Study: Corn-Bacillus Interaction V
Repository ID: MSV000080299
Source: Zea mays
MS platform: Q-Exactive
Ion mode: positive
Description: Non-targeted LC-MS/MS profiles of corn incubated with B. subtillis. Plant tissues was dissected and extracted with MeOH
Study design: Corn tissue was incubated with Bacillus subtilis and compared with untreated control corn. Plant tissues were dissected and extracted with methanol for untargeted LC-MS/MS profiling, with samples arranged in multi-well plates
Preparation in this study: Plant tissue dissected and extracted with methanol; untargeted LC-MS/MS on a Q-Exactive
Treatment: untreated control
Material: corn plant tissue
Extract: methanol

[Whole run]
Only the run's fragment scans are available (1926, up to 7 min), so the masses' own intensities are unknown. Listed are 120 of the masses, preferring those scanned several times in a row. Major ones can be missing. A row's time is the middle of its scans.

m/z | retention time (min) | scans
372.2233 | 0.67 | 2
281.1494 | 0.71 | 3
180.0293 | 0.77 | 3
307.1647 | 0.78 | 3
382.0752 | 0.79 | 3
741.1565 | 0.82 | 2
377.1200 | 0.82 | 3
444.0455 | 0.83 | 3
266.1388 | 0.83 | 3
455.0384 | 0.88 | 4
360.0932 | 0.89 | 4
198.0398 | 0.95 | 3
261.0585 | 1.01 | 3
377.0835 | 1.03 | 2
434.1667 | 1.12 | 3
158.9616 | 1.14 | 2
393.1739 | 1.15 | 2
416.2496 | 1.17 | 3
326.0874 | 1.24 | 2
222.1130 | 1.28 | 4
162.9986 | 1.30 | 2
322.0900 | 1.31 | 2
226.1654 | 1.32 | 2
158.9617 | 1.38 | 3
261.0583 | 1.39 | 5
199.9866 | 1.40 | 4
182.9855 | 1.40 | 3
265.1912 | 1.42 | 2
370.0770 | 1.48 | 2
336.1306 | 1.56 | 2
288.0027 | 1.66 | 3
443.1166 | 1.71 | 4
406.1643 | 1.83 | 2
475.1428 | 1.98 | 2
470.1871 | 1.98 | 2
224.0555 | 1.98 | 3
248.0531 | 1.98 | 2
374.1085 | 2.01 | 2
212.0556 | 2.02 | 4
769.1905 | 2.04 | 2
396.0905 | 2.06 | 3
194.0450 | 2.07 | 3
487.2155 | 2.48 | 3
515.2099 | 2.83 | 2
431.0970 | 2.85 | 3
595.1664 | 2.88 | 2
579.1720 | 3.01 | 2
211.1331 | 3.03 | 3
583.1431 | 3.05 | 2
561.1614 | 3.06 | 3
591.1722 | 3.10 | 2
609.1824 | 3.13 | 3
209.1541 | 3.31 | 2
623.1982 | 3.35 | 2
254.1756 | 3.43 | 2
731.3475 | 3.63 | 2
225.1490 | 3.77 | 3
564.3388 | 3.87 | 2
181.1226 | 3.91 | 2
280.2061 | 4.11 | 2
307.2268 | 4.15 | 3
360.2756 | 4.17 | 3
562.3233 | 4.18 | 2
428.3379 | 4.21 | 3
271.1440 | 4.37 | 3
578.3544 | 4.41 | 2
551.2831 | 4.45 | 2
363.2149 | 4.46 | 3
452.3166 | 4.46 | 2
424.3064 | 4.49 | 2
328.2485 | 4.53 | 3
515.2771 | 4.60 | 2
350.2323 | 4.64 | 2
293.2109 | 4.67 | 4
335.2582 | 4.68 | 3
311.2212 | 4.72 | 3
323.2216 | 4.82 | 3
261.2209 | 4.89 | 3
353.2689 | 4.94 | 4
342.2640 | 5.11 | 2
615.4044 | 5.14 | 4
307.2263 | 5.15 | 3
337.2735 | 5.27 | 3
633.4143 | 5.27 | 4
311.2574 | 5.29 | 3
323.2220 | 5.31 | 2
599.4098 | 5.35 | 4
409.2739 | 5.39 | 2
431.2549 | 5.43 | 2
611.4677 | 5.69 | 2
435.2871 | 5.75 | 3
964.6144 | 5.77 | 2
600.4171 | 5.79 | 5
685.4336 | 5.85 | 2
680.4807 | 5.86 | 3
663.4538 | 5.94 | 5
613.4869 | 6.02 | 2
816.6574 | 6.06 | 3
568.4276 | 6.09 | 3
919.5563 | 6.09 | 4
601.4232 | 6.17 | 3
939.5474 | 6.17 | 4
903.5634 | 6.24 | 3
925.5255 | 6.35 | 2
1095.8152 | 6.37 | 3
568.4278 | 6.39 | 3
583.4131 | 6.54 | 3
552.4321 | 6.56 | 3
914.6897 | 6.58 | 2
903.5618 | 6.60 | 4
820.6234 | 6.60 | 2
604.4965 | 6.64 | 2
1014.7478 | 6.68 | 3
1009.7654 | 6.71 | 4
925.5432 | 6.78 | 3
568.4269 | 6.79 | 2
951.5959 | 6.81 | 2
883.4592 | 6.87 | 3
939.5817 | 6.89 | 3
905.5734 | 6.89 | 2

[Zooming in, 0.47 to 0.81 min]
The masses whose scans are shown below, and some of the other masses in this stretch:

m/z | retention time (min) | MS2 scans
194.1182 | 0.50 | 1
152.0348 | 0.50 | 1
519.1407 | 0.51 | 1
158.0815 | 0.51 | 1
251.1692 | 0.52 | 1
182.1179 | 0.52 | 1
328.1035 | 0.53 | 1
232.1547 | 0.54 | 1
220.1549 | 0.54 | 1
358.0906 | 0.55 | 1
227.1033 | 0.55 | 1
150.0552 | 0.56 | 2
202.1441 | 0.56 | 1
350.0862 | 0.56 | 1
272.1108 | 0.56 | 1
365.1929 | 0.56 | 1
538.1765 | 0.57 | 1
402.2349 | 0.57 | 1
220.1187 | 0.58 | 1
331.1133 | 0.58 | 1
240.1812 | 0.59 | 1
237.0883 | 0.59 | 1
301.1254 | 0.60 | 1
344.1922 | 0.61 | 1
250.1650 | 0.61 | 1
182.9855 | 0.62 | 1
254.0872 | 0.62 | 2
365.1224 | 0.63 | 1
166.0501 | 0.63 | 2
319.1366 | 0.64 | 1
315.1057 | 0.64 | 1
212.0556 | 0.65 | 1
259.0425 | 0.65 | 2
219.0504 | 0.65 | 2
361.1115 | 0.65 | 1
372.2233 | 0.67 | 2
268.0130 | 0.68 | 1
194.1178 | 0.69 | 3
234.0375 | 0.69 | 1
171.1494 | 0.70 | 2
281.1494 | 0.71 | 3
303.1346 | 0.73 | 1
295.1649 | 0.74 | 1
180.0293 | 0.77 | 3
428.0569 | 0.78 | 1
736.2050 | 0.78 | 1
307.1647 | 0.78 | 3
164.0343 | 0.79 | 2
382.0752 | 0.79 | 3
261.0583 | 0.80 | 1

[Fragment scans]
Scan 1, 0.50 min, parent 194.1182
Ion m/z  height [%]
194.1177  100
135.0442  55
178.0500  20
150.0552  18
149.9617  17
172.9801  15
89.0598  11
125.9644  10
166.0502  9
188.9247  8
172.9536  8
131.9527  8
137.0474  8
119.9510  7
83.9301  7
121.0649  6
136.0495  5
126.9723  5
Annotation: The ion is C11H16NO2+.

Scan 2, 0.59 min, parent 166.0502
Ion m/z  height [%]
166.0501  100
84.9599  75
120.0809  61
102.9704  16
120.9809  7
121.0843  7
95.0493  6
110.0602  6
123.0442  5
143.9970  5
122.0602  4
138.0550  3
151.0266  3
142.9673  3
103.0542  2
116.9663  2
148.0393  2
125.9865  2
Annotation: Best ion formula, uncertain: C8H8NO3+. A better scan would help confirm this. Some main peaks are unassigned, so the spectrum may be mixed.

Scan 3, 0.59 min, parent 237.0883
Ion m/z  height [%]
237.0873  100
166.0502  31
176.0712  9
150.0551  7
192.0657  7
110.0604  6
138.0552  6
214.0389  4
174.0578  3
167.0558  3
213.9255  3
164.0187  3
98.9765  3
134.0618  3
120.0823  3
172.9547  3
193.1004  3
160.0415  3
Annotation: Reads as calcium adduct ion (CaC5H17N4O4+). Estimated probability 0.54.

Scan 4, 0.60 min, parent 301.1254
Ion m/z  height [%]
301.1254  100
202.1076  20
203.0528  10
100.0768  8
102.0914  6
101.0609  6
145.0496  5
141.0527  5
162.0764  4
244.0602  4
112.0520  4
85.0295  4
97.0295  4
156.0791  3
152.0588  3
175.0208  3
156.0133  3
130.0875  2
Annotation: Best ion formula, uncertain: C12H22NaO7+. Another ion of the same compound would help confirm this.

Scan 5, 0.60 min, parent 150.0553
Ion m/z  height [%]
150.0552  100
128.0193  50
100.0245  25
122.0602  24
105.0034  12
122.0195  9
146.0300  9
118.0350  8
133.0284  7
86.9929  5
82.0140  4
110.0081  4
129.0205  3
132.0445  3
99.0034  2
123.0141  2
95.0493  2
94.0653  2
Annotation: Best ion formula, uncertain: C8H8NO2+. A better scan would help confirm this.

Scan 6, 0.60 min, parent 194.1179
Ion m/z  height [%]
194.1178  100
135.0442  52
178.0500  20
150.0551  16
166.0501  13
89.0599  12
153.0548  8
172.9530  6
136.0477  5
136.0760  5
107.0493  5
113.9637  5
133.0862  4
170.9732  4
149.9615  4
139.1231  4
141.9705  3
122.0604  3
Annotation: Best ion formula, uncertain: C11H16NO2+. Estimated probability 0.79.
Annotated peaks: 107.0493 = C7H7O+ | 122.0604 = C7H8NO+ | 135.0442 = C8H7O2+ | 136.0760 = C8H10NO+ | 150.0551 = C8H8NO2+ | 194.1178 = precursor

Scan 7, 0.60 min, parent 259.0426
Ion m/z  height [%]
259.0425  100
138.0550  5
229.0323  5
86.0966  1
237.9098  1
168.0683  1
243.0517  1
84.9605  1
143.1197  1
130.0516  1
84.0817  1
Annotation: Precursor loses CH2O to 229.0323. Low-mass fragments fit 138.0550 C7H8NO2+.

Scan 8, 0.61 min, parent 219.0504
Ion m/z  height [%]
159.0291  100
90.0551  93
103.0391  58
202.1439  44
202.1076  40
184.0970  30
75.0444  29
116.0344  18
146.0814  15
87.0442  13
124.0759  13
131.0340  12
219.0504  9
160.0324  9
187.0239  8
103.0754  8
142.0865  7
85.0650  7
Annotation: Best ion formula, uncertain: C8H11O7+. A better scan would help confirm this. Some main peaks are unassigned, so the spectrum may be mixed.

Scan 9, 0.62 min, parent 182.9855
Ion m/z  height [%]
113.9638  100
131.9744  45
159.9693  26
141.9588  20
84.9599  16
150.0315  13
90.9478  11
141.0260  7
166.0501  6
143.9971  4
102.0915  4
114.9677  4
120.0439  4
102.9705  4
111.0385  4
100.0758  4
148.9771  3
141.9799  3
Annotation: Likely inorganic or metal-containing ion. Estimated probability 0.80.

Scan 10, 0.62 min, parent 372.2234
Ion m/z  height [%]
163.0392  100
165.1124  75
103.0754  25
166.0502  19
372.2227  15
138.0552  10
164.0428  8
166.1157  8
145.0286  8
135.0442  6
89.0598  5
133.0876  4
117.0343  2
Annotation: Low-mass fragments fit 138.0552 C7H8NO2+, 103.0754 C5H11O2+, 89.0598 C4H9O2+.

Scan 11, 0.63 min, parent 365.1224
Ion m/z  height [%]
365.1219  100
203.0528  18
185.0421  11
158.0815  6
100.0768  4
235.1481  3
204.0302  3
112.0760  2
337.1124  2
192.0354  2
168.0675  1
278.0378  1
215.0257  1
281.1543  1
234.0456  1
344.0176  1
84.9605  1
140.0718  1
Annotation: Best ion formula, uncertain: C16H22NaO8+. A better scan would help confirm this. Estimated probability 0.80.
Annotated peaks: 185.0421 = C6H10NaO5+ | 203.0528 = C6H12NaO6+ | 365.1219 = precursor

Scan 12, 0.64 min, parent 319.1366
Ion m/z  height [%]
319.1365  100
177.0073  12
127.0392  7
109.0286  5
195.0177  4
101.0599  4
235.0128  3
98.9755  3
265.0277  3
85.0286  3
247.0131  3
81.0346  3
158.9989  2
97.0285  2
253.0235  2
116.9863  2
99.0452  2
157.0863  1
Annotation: Best ion formula, uncertain: C12H24NaO8+. A better scan would help confirm this.

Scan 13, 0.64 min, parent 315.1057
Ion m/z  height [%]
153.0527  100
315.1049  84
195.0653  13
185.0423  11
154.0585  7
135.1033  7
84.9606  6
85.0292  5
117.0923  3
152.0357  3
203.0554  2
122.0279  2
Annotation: C12H20NaO8+; most likely C12H20O8 as [M+Na]+. No structure assigned. A better scan would help confirm this. Estimated probability 0.71.
Annotated peaks: 85.0292 = C4H5O2+ | 153.0527 = C6H10NaO3+ | 185.0423 = C6H10NaO5+ | 195.0653 = C10H11O4+ | 315.1049 = precursor

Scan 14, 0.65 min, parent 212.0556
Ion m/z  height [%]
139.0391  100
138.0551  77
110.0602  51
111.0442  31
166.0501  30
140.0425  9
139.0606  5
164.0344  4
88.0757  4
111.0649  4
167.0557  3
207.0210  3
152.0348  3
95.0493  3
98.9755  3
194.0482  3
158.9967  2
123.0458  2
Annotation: [M+H]+ of C9H9NO5, probably DIMBOA, COc1ccc2c(c1)OC(O)C(=O)N2O. Estimated probability 0.74.
Annotated peaks: 110.0602 = C6H8NO+ | 111.0442 = C6H7O2+ | 138.0551 = C7H8NO2+ | 139.0391 = C7H7O3+ | 164.0344 = C8H6NO3+ | 166.0501 = C8H8NO3+
Chance of each structure for C9H9NO5 [M+H]+: DIMBOA, COc1ccc2c(c1)OC(O)C(=O)N2O, p=0.74 | 2,5-dihydroxy-7-methoxy-4H-1,4-benzoxazin-3-one, COc1cc(O)c2c(c1)OC(O)C(=O)N2, p=0.03 | not listed, p=0.23

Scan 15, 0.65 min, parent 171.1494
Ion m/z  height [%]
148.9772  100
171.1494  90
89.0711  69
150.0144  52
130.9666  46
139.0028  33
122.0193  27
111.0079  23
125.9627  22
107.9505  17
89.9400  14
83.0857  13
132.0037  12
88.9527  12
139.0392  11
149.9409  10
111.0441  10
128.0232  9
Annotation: Best ion formula, uncertain: C9H19N2O+. The call may need more than this one scan. Some main peaks are unassigned, so the spectrum may be mixed.

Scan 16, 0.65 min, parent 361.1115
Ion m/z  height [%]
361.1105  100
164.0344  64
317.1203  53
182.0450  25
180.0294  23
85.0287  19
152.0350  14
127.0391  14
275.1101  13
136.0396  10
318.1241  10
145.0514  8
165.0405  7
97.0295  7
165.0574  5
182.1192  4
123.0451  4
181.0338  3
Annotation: C13H22NaO10+; most likely C13H22O10 as [M+Na]+. No structure assigned.

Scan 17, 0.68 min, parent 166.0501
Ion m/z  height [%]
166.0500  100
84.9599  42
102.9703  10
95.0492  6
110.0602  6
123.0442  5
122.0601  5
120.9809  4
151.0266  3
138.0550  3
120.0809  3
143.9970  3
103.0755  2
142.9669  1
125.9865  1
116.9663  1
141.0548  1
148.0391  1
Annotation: Best ion formula, uncertain: C8H8NO3+. Possibly formed in the source.

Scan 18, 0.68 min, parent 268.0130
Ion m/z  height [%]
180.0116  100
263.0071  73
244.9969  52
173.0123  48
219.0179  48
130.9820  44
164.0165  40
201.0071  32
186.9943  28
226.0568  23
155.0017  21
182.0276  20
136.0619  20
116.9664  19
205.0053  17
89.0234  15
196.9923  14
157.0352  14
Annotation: Low-mass fragments fit 89.0234 C3H5O3+.

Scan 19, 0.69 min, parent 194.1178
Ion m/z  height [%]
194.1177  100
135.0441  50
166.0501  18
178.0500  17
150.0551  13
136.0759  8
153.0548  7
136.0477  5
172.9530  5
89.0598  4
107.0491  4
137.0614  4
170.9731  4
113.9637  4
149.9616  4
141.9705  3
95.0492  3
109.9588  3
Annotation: C11H16NO2+; most likely C11H15NO2 as [M+H]+. No structure assigned. Estimated probability 0.70.
Annotated peaks: 95.0492 = C6H7O+ | 107.0491 = C7H7O+ | 135.0441 = C8H7O2+ | 136.0759 = C8H10NO+ | 150.0551 = C8H8NO2+ | 194.1177 = precursor

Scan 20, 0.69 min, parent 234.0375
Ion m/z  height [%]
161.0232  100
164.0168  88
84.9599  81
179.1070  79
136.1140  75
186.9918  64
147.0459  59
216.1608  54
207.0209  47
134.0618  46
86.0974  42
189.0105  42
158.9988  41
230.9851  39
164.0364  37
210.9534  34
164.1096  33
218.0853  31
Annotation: Comes out with scan 14, and together they fit one molecule, C9H9NO5, as [M+H]+ there and [M+Na]+ here. That would make the ion C9H9NNaO5+.

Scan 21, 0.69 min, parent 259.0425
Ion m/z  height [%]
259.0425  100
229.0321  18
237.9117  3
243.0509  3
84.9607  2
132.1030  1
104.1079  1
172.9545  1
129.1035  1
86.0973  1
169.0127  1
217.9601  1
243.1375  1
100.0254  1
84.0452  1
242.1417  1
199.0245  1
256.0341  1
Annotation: C8H12NaO8+; most likely C8H12O8 as [M+Na]+. No structure assigned. A better scan would help confirm this. Estimated probability 0.74.
Annotated peaks: 169.0127 = C7H5O5+ | 199.0245 = C8H7O6+ | 229.0321 = C7H10NaO7+ | 259.0425 = precursor
Chance of each structure for C8H12O8 [M+Na]+: 6-acetyloxy-glucuronic acid, CC(=O)OC1OC(C(=O)O)C(O)C(O)C1O, p=0.24 | not listed, p=0.76

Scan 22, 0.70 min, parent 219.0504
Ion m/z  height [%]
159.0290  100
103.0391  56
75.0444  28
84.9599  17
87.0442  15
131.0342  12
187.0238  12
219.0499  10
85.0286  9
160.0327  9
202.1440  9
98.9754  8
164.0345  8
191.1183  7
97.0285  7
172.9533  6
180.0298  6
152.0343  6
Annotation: C8H11O7+; most likely C8H10O7 as [M+H]+. No structure assigned. Estimated probability 0.77.
Annotated peaks: 75.0444 = C3H7O2+ | 85.0286 = C4H5O2+ | 87.0442 = C4H7O2+ | 97.0285 = C5H5O2+ | 103.0391 = C4H7O3+ | 131.0342 = C5H7O4+ | 159.0290 = C6H7O5+ | 187.0238 = C7H7O6+ | 219.0499 = precursor

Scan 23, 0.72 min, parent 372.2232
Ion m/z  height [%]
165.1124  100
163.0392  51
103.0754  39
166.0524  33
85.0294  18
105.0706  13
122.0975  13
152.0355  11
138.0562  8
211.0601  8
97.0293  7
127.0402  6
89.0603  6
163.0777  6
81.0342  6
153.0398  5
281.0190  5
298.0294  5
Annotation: Low-mass fragments fit 105.0706 C8H9+, 103.0754 C5H11O2+, 97.0293 C5H5O2+, 89.0603 C4H9O2+, 81.0342 C5H5O+.

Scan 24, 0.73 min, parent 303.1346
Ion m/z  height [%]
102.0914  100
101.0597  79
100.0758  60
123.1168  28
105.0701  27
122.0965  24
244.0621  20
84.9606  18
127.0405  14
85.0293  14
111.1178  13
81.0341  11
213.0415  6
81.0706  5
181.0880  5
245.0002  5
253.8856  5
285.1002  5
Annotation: Precursor loses C3H9N to 244.0621. Ranked ion formulas (unconfirmed): C16H19N2O4+, score 0.66. If right, neutral C16H18N2O4, [M+H]+. Under C16H19N2O4+: assigned product ions: 123.1168 C9H15+, 122.0965 C8H12N+, 111.1178 C8H15+, 105.0701 C8H9+, 102.0914 C5H12NO+, 101.0597 C5H9O2+, 100.0758 C5H10NO+, 85.0293 C4H5O2+, 81.0706 C6H9+, 81.0341 C5H5O+.

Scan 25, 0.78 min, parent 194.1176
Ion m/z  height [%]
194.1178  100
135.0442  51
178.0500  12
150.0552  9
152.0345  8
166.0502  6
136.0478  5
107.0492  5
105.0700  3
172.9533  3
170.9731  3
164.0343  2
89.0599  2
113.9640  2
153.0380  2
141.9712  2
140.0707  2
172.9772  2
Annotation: C11H16NO2+; most likely C11H15NO2 as [M+H]+. No structure assigned. Estimated probability 0.71.
Annotated peaks: 105.0700 = C8H9+ | 107.0492 = C7H7O+ | 135.0442 = C8H7O2+ | 150.0552 = C8H8NO2+ | 194.1178 = precursor

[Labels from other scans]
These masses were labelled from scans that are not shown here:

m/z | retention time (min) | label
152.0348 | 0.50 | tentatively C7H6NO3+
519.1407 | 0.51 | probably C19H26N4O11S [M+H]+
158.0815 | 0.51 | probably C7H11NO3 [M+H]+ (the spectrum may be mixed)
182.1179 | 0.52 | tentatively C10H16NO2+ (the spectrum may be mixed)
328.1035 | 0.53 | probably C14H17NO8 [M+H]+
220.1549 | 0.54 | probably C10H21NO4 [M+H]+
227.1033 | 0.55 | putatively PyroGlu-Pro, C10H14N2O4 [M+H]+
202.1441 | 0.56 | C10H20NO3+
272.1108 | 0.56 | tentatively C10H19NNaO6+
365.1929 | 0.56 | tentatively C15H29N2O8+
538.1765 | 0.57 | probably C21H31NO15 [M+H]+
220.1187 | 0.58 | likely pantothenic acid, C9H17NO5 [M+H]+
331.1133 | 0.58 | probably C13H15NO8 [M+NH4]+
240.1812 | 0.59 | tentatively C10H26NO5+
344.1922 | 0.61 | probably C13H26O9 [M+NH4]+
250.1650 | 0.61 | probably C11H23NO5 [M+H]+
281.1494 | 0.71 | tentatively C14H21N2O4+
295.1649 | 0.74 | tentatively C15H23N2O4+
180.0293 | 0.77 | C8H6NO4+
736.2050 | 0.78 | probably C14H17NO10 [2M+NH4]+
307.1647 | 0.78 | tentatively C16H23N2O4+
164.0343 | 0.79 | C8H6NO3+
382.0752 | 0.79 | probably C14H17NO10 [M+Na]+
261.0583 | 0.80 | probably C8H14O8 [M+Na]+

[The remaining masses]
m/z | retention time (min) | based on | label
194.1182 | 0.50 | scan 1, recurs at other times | probably C11H16NO2+ (perhaps background, or a peak's tail)
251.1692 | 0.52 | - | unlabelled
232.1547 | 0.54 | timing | probably [M+H-H2O]+ of the molecule that gives 250.1650 (C11H23NO5)
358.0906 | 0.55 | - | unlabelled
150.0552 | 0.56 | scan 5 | tentatively C8H8NO2+
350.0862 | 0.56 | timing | probably [M+Na]+ of the molecule that gives 328.1035 (C14H17NO8)
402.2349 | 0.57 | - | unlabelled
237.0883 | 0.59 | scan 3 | probably a calcium adduct ion
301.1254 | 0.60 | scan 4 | tentatively C12H22NaO7+
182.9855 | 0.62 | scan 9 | probably an inorganic or metal-containing ion
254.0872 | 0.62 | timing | probably [M+NH4]+ of the molecule that gives 259.0425 (C8H12O8)
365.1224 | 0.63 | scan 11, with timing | tentatively C16H22NaO8+, though it may just be [M+K]+ of the molecule that gives 344.1922 (C13H26O9)
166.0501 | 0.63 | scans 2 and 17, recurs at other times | tentatively C8H8NO3+ (the spectrum may be mixed) (perhaps background, or a peak's tail)
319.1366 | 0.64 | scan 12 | tentatively C12H24NaO8+
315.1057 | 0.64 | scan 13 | probably C12H20O8 [M+Na]+
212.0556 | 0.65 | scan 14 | likely DIMBOA, C9H9NO5 [M+H]+
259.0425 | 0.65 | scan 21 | probably C8H12O8 [M+Na]+
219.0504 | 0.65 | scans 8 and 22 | probably C8H10O7 [M+H]+
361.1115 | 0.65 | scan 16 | probably C13H22O10 [M+Na]+
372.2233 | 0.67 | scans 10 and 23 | unlabelled
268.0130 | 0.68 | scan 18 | unlabelled
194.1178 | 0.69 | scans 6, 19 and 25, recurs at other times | probably C11H15NO2 [M+H]+ (perhaps background, or a peak's tail)
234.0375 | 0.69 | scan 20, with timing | probably [M+Na]+ of the molecule that gives 212.0556 (likely DIMBOA)
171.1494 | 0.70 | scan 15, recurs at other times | tentatively C9H19N2O+ (the spectrum may be mixed) (perhaps background, or a peak's tail)
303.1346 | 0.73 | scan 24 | unlabelled
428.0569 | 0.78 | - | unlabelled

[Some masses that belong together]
- At 0.53 min, 2 masses probably come from one molecule, C14H17NO8: 328.1035 [M+H]+ and 350.0862 [M+Na]+.
- At 0.61 min, 2 masses probably come from one molecule, C11H23NO5: 250.1650 [M+H]+ and 232.1547 [M+H-H2O]+.
- At 0.65 min, 2 masses probably come from one molecule, likely DIMBOA (C9H9NO5): 212.0556 [M+H]+ and 234.0375 [M+Na]+.
- At 0.65 min, 2 masses probably come from one molecule, C8H12O8: 259.0425 [M+Na]+ and 254.0872 [M+NH4]+.